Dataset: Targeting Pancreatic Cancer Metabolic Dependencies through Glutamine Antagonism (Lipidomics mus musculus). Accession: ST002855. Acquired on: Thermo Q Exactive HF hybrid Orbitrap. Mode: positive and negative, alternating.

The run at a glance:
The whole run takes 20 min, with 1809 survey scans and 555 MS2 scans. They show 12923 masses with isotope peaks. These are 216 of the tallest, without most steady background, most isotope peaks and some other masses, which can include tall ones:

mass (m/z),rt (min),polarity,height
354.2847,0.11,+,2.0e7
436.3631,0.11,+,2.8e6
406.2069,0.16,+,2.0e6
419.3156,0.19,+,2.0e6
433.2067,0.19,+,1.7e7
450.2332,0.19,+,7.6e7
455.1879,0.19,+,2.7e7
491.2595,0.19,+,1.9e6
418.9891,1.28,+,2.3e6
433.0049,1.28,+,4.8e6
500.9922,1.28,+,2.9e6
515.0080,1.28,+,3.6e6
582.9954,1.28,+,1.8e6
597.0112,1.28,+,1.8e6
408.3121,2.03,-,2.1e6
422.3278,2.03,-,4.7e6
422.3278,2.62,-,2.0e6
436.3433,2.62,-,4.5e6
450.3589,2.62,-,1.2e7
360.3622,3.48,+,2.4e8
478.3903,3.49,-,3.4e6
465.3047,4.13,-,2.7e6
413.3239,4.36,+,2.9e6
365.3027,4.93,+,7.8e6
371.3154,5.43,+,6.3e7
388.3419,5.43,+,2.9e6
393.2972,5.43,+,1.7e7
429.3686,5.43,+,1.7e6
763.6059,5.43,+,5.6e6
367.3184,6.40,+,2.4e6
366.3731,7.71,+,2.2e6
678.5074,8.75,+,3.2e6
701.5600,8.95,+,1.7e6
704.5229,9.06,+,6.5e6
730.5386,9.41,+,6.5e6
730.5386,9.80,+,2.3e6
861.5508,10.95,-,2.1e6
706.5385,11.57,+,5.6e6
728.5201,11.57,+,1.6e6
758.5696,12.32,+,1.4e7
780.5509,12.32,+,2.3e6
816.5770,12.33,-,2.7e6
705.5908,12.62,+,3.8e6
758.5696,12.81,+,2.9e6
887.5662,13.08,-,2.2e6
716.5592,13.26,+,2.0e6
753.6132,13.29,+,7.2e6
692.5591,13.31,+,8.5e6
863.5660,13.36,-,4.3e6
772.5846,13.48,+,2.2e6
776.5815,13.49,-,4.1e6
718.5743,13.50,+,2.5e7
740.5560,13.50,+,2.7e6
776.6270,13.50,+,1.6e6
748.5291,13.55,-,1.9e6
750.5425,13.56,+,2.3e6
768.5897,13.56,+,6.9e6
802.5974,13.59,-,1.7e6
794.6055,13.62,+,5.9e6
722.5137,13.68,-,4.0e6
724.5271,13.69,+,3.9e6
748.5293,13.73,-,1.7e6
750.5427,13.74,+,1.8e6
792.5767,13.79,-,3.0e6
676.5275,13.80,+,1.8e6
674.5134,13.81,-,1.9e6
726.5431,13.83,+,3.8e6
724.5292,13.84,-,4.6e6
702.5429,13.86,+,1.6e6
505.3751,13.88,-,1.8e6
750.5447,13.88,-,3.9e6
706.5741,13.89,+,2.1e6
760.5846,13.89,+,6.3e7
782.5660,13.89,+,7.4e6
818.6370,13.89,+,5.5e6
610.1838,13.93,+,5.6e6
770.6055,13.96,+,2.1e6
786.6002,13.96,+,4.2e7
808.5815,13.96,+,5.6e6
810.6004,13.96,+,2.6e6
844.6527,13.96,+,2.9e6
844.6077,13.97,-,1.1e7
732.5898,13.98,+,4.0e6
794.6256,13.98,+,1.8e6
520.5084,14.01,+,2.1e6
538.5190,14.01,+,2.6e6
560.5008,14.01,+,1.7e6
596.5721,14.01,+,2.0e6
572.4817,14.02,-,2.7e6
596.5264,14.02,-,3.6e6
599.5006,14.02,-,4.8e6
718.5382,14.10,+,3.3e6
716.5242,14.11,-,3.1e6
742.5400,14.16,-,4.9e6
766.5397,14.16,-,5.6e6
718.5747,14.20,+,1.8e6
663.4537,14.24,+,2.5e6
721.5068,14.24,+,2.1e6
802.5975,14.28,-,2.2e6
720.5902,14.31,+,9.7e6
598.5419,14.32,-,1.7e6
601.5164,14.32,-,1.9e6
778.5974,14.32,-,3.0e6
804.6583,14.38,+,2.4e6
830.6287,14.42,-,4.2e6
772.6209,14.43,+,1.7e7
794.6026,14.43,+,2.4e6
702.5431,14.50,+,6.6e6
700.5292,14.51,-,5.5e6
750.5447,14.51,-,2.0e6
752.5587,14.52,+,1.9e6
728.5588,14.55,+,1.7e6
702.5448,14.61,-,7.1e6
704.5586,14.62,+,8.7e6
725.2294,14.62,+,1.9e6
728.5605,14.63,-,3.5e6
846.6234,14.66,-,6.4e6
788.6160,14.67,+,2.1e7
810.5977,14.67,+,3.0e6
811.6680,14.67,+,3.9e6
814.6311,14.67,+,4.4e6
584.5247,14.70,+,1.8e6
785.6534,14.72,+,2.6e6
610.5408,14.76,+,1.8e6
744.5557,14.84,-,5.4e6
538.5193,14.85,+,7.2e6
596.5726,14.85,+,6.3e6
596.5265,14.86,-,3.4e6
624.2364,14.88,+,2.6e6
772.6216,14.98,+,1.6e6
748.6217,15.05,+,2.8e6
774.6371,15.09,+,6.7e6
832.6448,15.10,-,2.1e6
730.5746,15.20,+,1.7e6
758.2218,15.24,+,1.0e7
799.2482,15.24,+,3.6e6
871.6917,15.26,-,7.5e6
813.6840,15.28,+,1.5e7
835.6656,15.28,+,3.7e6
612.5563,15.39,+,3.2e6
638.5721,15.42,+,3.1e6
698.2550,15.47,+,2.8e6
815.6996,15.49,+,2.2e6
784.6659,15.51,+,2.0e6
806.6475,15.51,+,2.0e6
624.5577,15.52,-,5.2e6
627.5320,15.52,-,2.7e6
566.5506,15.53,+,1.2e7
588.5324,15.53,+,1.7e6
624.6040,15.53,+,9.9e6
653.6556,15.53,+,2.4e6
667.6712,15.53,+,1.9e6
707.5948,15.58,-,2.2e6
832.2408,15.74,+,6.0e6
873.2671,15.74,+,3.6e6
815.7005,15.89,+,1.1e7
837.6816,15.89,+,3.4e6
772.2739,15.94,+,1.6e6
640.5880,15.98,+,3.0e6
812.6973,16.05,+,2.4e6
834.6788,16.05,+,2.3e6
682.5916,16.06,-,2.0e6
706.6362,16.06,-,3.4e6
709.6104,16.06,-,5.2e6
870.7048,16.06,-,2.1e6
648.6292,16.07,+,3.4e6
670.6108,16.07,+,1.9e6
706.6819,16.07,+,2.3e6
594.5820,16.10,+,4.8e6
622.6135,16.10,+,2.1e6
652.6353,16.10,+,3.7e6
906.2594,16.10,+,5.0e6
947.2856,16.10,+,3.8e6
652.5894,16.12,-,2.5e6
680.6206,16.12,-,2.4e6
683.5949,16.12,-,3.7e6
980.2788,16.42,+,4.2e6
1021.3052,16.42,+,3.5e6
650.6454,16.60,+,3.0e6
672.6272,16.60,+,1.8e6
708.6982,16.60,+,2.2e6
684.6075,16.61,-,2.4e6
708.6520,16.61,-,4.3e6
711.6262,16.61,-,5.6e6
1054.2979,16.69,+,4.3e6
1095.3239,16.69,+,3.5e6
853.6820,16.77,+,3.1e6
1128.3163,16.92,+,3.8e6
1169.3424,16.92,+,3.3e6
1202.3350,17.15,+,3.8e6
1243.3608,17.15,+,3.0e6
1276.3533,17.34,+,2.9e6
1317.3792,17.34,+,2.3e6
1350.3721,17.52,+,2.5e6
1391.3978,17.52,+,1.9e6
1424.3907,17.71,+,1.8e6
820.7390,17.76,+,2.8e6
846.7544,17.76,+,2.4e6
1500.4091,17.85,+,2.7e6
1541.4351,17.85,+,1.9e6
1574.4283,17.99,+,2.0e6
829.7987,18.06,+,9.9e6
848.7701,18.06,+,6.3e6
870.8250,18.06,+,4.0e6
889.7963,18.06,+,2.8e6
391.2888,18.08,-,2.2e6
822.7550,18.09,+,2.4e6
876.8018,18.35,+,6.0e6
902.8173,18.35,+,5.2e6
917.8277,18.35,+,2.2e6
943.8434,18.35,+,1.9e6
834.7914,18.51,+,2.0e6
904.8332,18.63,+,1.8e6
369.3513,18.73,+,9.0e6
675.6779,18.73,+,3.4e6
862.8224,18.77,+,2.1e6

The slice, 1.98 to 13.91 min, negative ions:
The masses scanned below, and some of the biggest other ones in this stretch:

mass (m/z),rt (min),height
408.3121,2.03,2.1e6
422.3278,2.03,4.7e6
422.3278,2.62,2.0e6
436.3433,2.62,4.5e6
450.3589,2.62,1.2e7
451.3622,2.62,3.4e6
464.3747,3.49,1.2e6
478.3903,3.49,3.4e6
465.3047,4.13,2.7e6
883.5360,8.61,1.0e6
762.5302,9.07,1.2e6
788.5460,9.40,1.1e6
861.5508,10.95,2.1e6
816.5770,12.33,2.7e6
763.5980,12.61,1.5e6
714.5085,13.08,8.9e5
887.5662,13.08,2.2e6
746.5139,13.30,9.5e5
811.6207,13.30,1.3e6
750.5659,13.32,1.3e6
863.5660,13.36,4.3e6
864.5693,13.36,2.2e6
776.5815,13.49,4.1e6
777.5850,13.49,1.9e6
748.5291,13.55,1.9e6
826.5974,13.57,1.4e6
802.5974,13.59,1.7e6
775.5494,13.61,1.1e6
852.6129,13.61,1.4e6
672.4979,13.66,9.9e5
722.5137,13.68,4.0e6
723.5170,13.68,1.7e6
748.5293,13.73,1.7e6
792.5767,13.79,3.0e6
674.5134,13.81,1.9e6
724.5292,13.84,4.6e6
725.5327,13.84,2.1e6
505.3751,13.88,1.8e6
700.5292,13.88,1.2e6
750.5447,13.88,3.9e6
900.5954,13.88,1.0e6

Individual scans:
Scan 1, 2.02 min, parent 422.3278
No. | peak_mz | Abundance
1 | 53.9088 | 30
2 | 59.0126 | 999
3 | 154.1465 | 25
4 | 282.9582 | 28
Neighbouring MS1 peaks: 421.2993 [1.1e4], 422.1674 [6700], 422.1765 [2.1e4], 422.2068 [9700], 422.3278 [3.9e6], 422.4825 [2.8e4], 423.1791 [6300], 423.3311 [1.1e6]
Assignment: Tentative composition C25H44NO4-.

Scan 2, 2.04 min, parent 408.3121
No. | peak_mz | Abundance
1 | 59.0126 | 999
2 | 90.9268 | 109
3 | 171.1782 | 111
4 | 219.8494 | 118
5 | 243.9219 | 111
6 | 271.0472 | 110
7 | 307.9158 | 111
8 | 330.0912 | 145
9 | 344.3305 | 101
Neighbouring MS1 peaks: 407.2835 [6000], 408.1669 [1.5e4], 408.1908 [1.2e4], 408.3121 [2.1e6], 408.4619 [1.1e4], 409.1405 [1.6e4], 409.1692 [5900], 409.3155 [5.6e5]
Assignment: Tentative composition C24H42NO4-. A better scan would help confirm this.

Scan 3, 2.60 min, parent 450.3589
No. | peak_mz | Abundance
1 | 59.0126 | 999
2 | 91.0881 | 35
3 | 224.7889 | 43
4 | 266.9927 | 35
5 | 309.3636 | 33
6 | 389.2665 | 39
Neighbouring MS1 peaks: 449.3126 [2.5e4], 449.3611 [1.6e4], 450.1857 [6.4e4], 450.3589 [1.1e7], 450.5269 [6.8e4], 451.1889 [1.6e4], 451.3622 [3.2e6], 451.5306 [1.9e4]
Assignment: Tentative composition C27H48NO4-.

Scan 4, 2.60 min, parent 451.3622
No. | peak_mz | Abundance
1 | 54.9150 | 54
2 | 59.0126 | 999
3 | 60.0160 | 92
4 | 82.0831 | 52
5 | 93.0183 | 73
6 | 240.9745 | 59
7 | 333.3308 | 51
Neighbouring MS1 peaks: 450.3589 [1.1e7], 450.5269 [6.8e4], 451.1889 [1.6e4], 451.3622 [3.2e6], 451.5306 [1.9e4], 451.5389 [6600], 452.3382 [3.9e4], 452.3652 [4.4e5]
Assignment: Tentative composition C27H48NO4-. What was isolated is the M+1 isotope of that ion.

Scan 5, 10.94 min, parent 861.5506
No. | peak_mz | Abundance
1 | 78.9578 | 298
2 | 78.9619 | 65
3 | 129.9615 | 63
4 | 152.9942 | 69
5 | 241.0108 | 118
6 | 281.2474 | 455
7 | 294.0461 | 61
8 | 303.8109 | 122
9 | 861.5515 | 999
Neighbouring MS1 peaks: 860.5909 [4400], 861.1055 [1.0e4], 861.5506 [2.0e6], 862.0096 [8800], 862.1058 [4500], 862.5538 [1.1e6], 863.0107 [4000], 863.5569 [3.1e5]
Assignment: Tentative composition C45H82O13P-. This spectrum alone may not be enough to confirm it.

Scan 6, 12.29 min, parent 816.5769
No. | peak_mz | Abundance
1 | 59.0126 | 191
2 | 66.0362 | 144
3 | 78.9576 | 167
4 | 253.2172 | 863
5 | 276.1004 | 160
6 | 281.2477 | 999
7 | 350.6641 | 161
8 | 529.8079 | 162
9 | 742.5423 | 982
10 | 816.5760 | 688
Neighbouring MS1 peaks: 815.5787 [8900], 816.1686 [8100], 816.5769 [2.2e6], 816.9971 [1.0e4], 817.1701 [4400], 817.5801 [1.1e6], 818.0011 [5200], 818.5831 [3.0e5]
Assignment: Composition C44H83NO10P-; not identified further. A better scan would help confirm this.

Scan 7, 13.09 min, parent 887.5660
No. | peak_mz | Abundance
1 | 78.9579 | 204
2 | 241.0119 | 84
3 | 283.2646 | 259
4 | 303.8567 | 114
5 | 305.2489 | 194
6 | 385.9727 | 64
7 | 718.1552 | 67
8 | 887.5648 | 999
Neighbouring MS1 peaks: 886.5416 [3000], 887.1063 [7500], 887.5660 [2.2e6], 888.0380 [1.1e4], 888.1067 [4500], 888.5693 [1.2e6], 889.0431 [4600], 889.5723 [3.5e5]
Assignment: Fragments are those of a phosphatidylinositol. Mass fits PI 18:0_20:3, C47H85O13P, as [M-H]-. Chain lengths come from the fragments; sn-positions and double-bond positions are open.

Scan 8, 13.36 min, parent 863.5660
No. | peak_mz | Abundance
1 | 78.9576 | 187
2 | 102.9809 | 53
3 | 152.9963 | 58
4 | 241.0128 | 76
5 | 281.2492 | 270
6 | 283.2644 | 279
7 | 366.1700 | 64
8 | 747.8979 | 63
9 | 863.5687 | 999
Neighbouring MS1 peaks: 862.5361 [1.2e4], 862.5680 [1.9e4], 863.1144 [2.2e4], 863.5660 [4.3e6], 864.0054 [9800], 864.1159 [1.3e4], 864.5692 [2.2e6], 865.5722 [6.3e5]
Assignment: Lipid: PI 18:0_18:1 (C45H85O13P, [M-H]-). Double-bond positions are not determined.
Peak assignments:
  863.5687 = C45H84O13P- (precursor)
  366.1700 = C19H26O7-•
  281.2492 = C18H33O2-
  241.0128 = C6H10O8P-
  152.9963 = C3H6O5P-

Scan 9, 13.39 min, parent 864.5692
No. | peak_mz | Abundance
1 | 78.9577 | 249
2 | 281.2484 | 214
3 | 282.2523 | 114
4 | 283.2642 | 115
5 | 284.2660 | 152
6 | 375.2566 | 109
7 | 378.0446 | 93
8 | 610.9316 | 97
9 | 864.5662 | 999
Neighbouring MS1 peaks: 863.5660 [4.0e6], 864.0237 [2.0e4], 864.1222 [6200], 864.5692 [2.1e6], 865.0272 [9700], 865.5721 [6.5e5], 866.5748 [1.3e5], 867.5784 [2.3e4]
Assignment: Composition C45H84O13P-; not identified further. What was isolated is the M+1 isotope of that ion.

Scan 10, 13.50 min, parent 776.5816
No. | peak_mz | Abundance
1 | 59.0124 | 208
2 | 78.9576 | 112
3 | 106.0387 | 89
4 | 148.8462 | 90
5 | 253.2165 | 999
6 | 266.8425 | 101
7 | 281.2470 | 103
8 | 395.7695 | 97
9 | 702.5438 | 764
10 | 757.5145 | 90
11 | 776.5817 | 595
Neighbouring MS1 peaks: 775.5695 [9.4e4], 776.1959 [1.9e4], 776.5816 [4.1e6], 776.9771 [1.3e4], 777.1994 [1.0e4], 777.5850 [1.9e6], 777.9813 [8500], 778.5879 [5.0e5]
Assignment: Tentative composition C42H83NO9P-. A better scan would help confirm this.

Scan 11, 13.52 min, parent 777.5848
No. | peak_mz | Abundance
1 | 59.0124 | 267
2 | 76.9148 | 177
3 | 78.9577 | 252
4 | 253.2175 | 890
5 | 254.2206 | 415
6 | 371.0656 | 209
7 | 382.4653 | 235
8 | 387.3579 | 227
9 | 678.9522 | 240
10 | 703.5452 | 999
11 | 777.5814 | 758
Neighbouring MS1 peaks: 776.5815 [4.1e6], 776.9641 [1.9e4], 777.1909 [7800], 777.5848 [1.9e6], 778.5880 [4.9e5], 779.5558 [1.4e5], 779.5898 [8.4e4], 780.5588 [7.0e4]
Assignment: Tentative composition C42H83NO9P-. What was isolated is the M+1 isotope of that ion.

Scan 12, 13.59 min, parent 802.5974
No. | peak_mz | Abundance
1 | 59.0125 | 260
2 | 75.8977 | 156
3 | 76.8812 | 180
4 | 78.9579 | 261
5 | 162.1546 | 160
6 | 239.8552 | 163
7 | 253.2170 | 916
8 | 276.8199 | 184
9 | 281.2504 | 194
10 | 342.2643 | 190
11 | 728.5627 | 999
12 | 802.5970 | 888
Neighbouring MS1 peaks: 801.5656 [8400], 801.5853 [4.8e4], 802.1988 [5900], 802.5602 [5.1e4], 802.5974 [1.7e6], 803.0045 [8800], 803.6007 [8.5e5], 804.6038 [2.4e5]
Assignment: C44H85NO9P-; most likely C42H82NO7P as [M+CH3COO]-. No structure assigned.

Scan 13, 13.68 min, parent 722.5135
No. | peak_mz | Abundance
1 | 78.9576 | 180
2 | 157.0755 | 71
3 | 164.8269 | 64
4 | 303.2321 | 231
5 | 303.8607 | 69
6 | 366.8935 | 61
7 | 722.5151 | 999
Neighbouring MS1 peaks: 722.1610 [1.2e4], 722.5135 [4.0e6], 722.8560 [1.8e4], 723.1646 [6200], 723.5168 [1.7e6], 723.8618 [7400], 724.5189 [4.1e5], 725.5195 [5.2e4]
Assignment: Tentative composition C41H73NO7P-.

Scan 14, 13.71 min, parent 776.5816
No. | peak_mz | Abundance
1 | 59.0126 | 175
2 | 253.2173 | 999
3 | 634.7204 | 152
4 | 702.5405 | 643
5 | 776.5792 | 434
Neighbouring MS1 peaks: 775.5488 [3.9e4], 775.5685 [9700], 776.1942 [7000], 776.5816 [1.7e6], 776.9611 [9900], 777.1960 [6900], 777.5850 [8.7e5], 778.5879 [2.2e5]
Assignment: Tentative composition C42H83NO9P-. A better scan would help confirm this.

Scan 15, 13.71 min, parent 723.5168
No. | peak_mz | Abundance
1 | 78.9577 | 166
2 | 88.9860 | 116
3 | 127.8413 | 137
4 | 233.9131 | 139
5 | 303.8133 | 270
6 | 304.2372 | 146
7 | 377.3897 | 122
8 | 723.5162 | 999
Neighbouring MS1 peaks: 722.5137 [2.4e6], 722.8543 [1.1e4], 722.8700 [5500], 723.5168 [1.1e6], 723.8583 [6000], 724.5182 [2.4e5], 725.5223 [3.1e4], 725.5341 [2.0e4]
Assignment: Tentative composition C41H73NO7P-. What was isolated is the M+1 isotope of that ion.

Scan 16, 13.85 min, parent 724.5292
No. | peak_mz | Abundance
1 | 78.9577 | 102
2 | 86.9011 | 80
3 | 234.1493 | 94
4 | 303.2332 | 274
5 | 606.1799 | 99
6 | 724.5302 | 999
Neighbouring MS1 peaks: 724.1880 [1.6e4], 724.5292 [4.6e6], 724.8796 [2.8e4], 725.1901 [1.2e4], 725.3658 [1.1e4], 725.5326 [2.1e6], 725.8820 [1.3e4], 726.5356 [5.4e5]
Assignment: Tentative composition C41H75NO7P-.

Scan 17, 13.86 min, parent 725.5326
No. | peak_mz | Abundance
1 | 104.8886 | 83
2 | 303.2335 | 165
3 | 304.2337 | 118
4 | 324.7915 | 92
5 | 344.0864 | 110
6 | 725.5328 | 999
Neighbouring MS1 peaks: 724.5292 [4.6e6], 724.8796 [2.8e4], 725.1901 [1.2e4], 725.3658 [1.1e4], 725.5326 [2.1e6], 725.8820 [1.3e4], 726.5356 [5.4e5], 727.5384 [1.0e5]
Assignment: Tentative composition C41H75NO7P-. What was isolated is the M+1 isotope of that ion.

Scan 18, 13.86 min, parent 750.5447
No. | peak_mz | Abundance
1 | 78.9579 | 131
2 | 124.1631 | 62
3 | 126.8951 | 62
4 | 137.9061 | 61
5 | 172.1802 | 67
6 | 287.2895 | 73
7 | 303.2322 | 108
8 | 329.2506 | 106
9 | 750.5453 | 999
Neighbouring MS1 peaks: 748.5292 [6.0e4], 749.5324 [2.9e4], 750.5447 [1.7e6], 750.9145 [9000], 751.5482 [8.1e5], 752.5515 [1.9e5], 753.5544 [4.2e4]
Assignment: Tentative composition C43H77NO7P-.

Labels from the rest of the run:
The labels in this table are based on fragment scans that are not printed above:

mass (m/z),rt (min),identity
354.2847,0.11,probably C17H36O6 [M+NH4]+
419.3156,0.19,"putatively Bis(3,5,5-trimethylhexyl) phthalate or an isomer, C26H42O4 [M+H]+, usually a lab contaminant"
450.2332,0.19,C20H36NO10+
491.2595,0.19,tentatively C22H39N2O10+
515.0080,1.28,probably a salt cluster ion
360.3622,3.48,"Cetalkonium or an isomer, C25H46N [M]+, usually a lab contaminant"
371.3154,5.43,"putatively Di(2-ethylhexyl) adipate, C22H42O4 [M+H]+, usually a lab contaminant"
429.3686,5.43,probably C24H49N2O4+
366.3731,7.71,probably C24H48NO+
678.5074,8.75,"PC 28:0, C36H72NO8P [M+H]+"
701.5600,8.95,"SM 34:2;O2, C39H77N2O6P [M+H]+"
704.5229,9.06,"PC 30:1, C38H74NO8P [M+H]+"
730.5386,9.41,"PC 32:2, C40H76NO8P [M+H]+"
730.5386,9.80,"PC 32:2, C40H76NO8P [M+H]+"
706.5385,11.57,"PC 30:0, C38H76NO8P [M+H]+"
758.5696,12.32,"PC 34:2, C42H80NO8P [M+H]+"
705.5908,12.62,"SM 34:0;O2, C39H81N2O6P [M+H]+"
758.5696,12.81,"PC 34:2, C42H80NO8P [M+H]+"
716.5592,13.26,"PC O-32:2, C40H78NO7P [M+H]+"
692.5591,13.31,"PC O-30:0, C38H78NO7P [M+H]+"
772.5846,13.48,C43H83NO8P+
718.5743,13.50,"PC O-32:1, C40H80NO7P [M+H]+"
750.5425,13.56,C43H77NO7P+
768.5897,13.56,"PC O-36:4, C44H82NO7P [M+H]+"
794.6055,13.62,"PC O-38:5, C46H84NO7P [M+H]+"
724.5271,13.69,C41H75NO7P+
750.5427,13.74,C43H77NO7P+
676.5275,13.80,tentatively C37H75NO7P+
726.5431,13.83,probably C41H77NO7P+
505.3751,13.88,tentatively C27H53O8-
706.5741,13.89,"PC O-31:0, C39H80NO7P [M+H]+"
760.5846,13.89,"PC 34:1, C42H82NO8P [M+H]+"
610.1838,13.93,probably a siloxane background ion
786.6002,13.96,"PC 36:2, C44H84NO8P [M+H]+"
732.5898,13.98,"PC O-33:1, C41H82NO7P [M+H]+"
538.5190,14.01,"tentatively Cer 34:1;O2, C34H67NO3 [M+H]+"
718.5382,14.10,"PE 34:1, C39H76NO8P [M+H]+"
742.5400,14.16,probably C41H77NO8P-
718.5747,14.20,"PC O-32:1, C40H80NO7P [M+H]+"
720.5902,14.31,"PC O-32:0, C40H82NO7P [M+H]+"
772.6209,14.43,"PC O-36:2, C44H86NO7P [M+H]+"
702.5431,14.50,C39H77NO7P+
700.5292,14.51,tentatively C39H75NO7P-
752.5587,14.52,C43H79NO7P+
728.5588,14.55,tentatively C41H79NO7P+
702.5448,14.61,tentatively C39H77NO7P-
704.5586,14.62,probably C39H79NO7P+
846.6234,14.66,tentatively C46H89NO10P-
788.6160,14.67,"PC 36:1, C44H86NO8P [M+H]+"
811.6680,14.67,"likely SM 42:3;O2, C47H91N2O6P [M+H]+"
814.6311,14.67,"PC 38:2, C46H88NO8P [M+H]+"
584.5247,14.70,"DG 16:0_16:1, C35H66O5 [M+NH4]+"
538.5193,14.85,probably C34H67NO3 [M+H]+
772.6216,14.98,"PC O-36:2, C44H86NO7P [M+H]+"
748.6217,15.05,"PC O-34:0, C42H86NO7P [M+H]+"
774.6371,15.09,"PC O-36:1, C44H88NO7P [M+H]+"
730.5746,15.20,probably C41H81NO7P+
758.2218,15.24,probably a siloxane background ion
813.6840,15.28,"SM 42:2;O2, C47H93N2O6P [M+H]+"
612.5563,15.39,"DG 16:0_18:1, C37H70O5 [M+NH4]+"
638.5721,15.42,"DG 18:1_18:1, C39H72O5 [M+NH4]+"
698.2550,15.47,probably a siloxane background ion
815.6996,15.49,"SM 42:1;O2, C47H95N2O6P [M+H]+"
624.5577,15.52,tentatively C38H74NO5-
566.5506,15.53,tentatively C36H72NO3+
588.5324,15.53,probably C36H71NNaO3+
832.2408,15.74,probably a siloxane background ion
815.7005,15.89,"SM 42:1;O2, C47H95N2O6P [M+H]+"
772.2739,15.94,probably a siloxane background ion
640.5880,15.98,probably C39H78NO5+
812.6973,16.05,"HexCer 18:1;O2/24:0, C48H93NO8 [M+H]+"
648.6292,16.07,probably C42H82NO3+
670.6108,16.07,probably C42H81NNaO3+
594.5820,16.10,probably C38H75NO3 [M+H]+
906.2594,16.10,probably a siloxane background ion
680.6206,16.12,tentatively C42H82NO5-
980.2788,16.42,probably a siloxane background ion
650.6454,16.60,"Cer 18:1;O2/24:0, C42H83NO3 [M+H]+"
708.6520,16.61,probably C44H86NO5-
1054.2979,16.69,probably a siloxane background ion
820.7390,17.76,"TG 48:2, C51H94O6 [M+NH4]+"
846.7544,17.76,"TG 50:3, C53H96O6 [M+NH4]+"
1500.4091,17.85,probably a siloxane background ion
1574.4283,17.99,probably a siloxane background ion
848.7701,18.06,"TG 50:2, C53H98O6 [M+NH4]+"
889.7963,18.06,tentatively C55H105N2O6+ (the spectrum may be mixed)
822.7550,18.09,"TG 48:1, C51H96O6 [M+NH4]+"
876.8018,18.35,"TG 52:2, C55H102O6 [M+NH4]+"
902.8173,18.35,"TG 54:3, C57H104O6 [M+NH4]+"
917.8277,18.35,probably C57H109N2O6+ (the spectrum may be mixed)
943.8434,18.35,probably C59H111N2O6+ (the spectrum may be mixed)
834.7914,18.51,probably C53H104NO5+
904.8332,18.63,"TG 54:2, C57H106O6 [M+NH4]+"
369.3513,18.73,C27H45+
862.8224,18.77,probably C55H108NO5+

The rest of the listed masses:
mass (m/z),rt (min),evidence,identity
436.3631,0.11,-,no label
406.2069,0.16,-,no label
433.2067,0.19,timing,probably [M+H]+ of the molecule that gives 450.2332 (C20H32O10)
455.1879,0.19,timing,probably [M+Na]+ of the molecule that gives 450.2332 (C20H32O10)
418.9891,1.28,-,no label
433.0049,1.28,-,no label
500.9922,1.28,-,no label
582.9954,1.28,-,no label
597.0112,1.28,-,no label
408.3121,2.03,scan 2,tentatively C24H42NO4-
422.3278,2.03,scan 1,tentatively C25H44NO4-
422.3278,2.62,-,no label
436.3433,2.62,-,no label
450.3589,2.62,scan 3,tentatively C27H48NO4-
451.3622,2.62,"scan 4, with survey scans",probably an isotope peak of 450.3589
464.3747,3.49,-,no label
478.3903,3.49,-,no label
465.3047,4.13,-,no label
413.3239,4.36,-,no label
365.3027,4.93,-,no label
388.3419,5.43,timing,"probably [M+NH4]+ of the molecule that gives 371.3154 (putatively Di(2-ethylhexyl) adipate), usually a lab contaminant"
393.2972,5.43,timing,"probably [M+Na]+ of the molecule that gives 371.3154 (putatively Di(2-ethylhexyl) adipate), usually a lab contaminant"
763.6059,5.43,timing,"probably [2M+Na]+ of the molecule that gives 371.3154 (putatively Di(2-ethylhexyl) adipate), usually a lab contaminant"
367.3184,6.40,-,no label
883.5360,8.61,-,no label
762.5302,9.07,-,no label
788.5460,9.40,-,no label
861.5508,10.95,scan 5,tentatively C45H82O13P-
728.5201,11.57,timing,probably [M+Na]+ of the molecule that gives 706.5385 (PC 30:0)
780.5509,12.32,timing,probably [M+Na]+ of the molecule that gives 758.5696 (PC 34:2)
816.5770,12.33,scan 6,probably C44H83NO10P-
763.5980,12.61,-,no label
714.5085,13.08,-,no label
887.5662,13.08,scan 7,"PI 18:0_20:3, C47H85O13P [M-H]-"
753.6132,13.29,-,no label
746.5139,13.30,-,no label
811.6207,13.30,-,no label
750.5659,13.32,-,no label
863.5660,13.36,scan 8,"PI 18:0_18:1, C45H85O13P [M-H]-"
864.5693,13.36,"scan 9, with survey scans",probably an isotope peak of 863.5660
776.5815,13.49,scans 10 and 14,tentatively C42H83NO9P-
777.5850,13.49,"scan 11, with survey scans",probably an isotope peak of 776.5815
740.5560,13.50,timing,probably [M+Na]+ of the molecule that gives 718.5743 (PC O-32:1)
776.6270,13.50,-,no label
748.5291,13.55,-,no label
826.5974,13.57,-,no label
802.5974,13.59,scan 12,probably C42H82NO7P [M+CH3COO]-
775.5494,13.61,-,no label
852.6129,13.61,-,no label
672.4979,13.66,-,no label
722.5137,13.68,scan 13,tentatively C41H73NO7P-
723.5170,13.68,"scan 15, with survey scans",probably an isotope peak of 722.5137
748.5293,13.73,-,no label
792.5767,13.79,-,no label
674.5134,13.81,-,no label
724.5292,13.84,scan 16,tentatively C41H75NO7P-
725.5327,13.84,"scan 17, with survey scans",probably an isotope peak of 724.5292
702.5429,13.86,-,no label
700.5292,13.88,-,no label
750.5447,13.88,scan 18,tentatively C43H77NO7P-
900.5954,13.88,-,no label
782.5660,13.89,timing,probably [M+Na]+ of the molecule that gives 760.5846 (PC 34:1)
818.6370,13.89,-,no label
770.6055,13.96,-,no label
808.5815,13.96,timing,probably [M+Na]+ of the molecule that gives 786.6002 (PC 36:2)
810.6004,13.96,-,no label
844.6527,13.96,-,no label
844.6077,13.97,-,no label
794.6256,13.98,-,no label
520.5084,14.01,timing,probably [M+H-H2O]+ of the molecule that gives 538.5190 (tentatively Cer 34:1;O2)
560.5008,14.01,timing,probably [M+Na]+ of the molecule that gives 538.5190 (tentatively Cer 34:1;O2)
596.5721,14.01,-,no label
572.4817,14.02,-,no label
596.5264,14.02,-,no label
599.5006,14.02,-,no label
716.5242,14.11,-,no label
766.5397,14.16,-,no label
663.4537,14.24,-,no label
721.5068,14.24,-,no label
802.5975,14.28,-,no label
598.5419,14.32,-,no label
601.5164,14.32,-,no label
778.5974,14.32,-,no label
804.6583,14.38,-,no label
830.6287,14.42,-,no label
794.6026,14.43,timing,probably [M+Na]+ of the molecule that gives 772.6209 (PC O-36:2)
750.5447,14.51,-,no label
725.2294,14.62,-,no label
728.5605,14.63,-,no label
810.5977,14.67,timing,probably [M+Na]+ of the molecule that gives 788.6160 (PC 36:1)
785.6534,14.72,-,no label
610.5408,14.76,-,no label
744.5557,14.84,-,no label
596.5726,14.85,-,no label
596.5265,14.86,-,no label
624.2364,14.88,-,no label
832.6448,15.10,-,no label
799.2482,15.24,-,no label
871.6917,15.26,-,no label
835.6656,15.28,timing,probably [M+Na]+ of the molecule that gives 813.6840 (SM 42:2;O2)
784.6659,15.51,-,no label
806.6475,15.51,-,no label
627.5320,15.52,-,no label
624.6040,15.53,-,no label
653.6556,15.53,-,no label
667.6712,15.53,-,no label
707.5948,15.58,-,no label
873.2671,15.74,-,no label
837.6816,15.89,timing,probably [M+Na]+ of the molecule that gives 815.7005 (SM 42:1;O2)
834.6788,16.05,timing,probably [M+Na]+ of the molecule that gives 812.6973 (HexCer 18:1;O2/24:0)
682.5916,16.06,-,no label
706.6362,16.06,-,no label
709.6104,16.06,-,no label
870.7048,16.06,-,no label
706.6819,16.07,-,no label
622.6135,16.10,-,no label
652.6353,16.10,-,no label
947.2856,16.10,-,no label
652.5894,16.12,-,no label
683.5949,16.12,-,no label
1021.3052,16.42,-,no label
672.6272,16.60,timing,probably [M+Na]+ of the molecule that gives 650.6454 (Cer 18:1;O2/24:0)
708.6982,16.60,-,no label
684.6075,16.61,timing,probably [M+Cl]- of the molecule that gives 708.6520 (C42H83NO3)
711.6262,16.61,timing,probably [M+NO3]- of the molecule that gives 708.6520 (C42H83NO3)
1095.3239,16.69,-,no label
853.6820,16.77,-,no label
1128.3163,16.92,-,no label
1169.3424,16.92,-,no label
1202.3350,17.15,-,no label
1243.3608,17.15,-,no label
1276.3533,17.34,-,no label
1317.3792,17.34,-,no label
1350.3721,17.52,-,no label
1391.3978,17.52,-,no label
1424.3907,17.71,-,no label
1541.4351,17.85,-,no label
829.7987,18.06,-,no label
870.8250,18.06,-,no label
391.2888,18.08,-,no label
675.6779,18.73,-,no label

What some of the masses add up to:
- At 0.19 min, 3 masses probably come from one molecule, C20H32O10: 450.2332 [M+NH4]+, 433.2067 [M+H]+ and 455.1879 [M+Na]+.
- At 5.43 min, 4 masses probably come from one molecule, putatively Di(2-ethylhexyl) adipate (C22H42O4), usually a lab contaminant: 371.3154 [M+H]+, 393.2972 [M+Na]+, 388.3419 [M+NH4]+ and 763.6059 [2M+Na]+.
- At 11.57 min, 2 masses probably come from one molecule, PC 30:0 (C38H76NO8P): 706.5385 [M+H]+ and 728.5201 [M+Na]+.
- At 12.32 min, 2 masses probably come from one molecule, PC 34:2 (C42H80NO8P): 758.5696 [M+H]+ and 780.5509 [M+Na]+.
- At 13.50 min, 2 masses probably come from one molecule, PC O-32:1 (C40H80NO7P): 718.5743 [M+H]+ and 740.5560 [M+Na]+.
- At 13.89 min, 2 masses probably come from one molecule, PC 34:1 (C42H82NO8P): 760.5846 [M+H]+ and 782.5660 [M+Na]+.
- At 13.96 min, 2 masses probably come from one molecule, PC 36:2 (C44H84NO8P): 786.6002 [M+H]+ and 808.5815 [M+Na]+.
- At 14.01 min, 3 masses probably come from one molecule, tentatively Cer 34:1;O2 (C34H67NO3): 538.5190 [M+H]+, 560.5008 [M+Na]+ and 520.5084 [M+H-H2O]+.
- At 14.43 min, 2 masses probably come from one molecule, PC O-36:2 (C44H86NO7P): 772.6209 [M+H]+ and 794.6026 [M+Na]+.
- At 14.67 min, 2 masses probably come from one molecule, PC 36:1 (C44H86NO8P): 788.6160 [M+H]+ and 810.5977 [M+Na]+.
- At 15.28 min, 2 masses probably come from one molecule, SM 42:2;O2 (C47H93N2O6P): 813.6840 [M+H]+ and 835.6656 [M+Na]+.
- At 15.89 min, 2 masses probably come from one molecule, SM 42:1;O2 (C47H95N2O6P): 815.7005 [M+H]+ and 837.6816 [M+Na]+.
- At 16.05 min, 2 masses probably come from one molecule, HexCer 18:1;O2/24:0 (C48H93NO8): 812.6973 [M+H]+ and 834.6788 [M+Na]+.
- At 16.60 min, 2 masses probably come from one molecule, Cer 18:1;O2/24:0 (C42H83NO3): 650.6454 [M+H]+ and 672.6272 [M+Na]+.
- At 16.61 min, 3 masses probably come from one molecule, C42H83NO3: 708.6520 [M+CH3COO]-, 684.6075 [M+Cl]- and 711.6262 [M+NO3]-.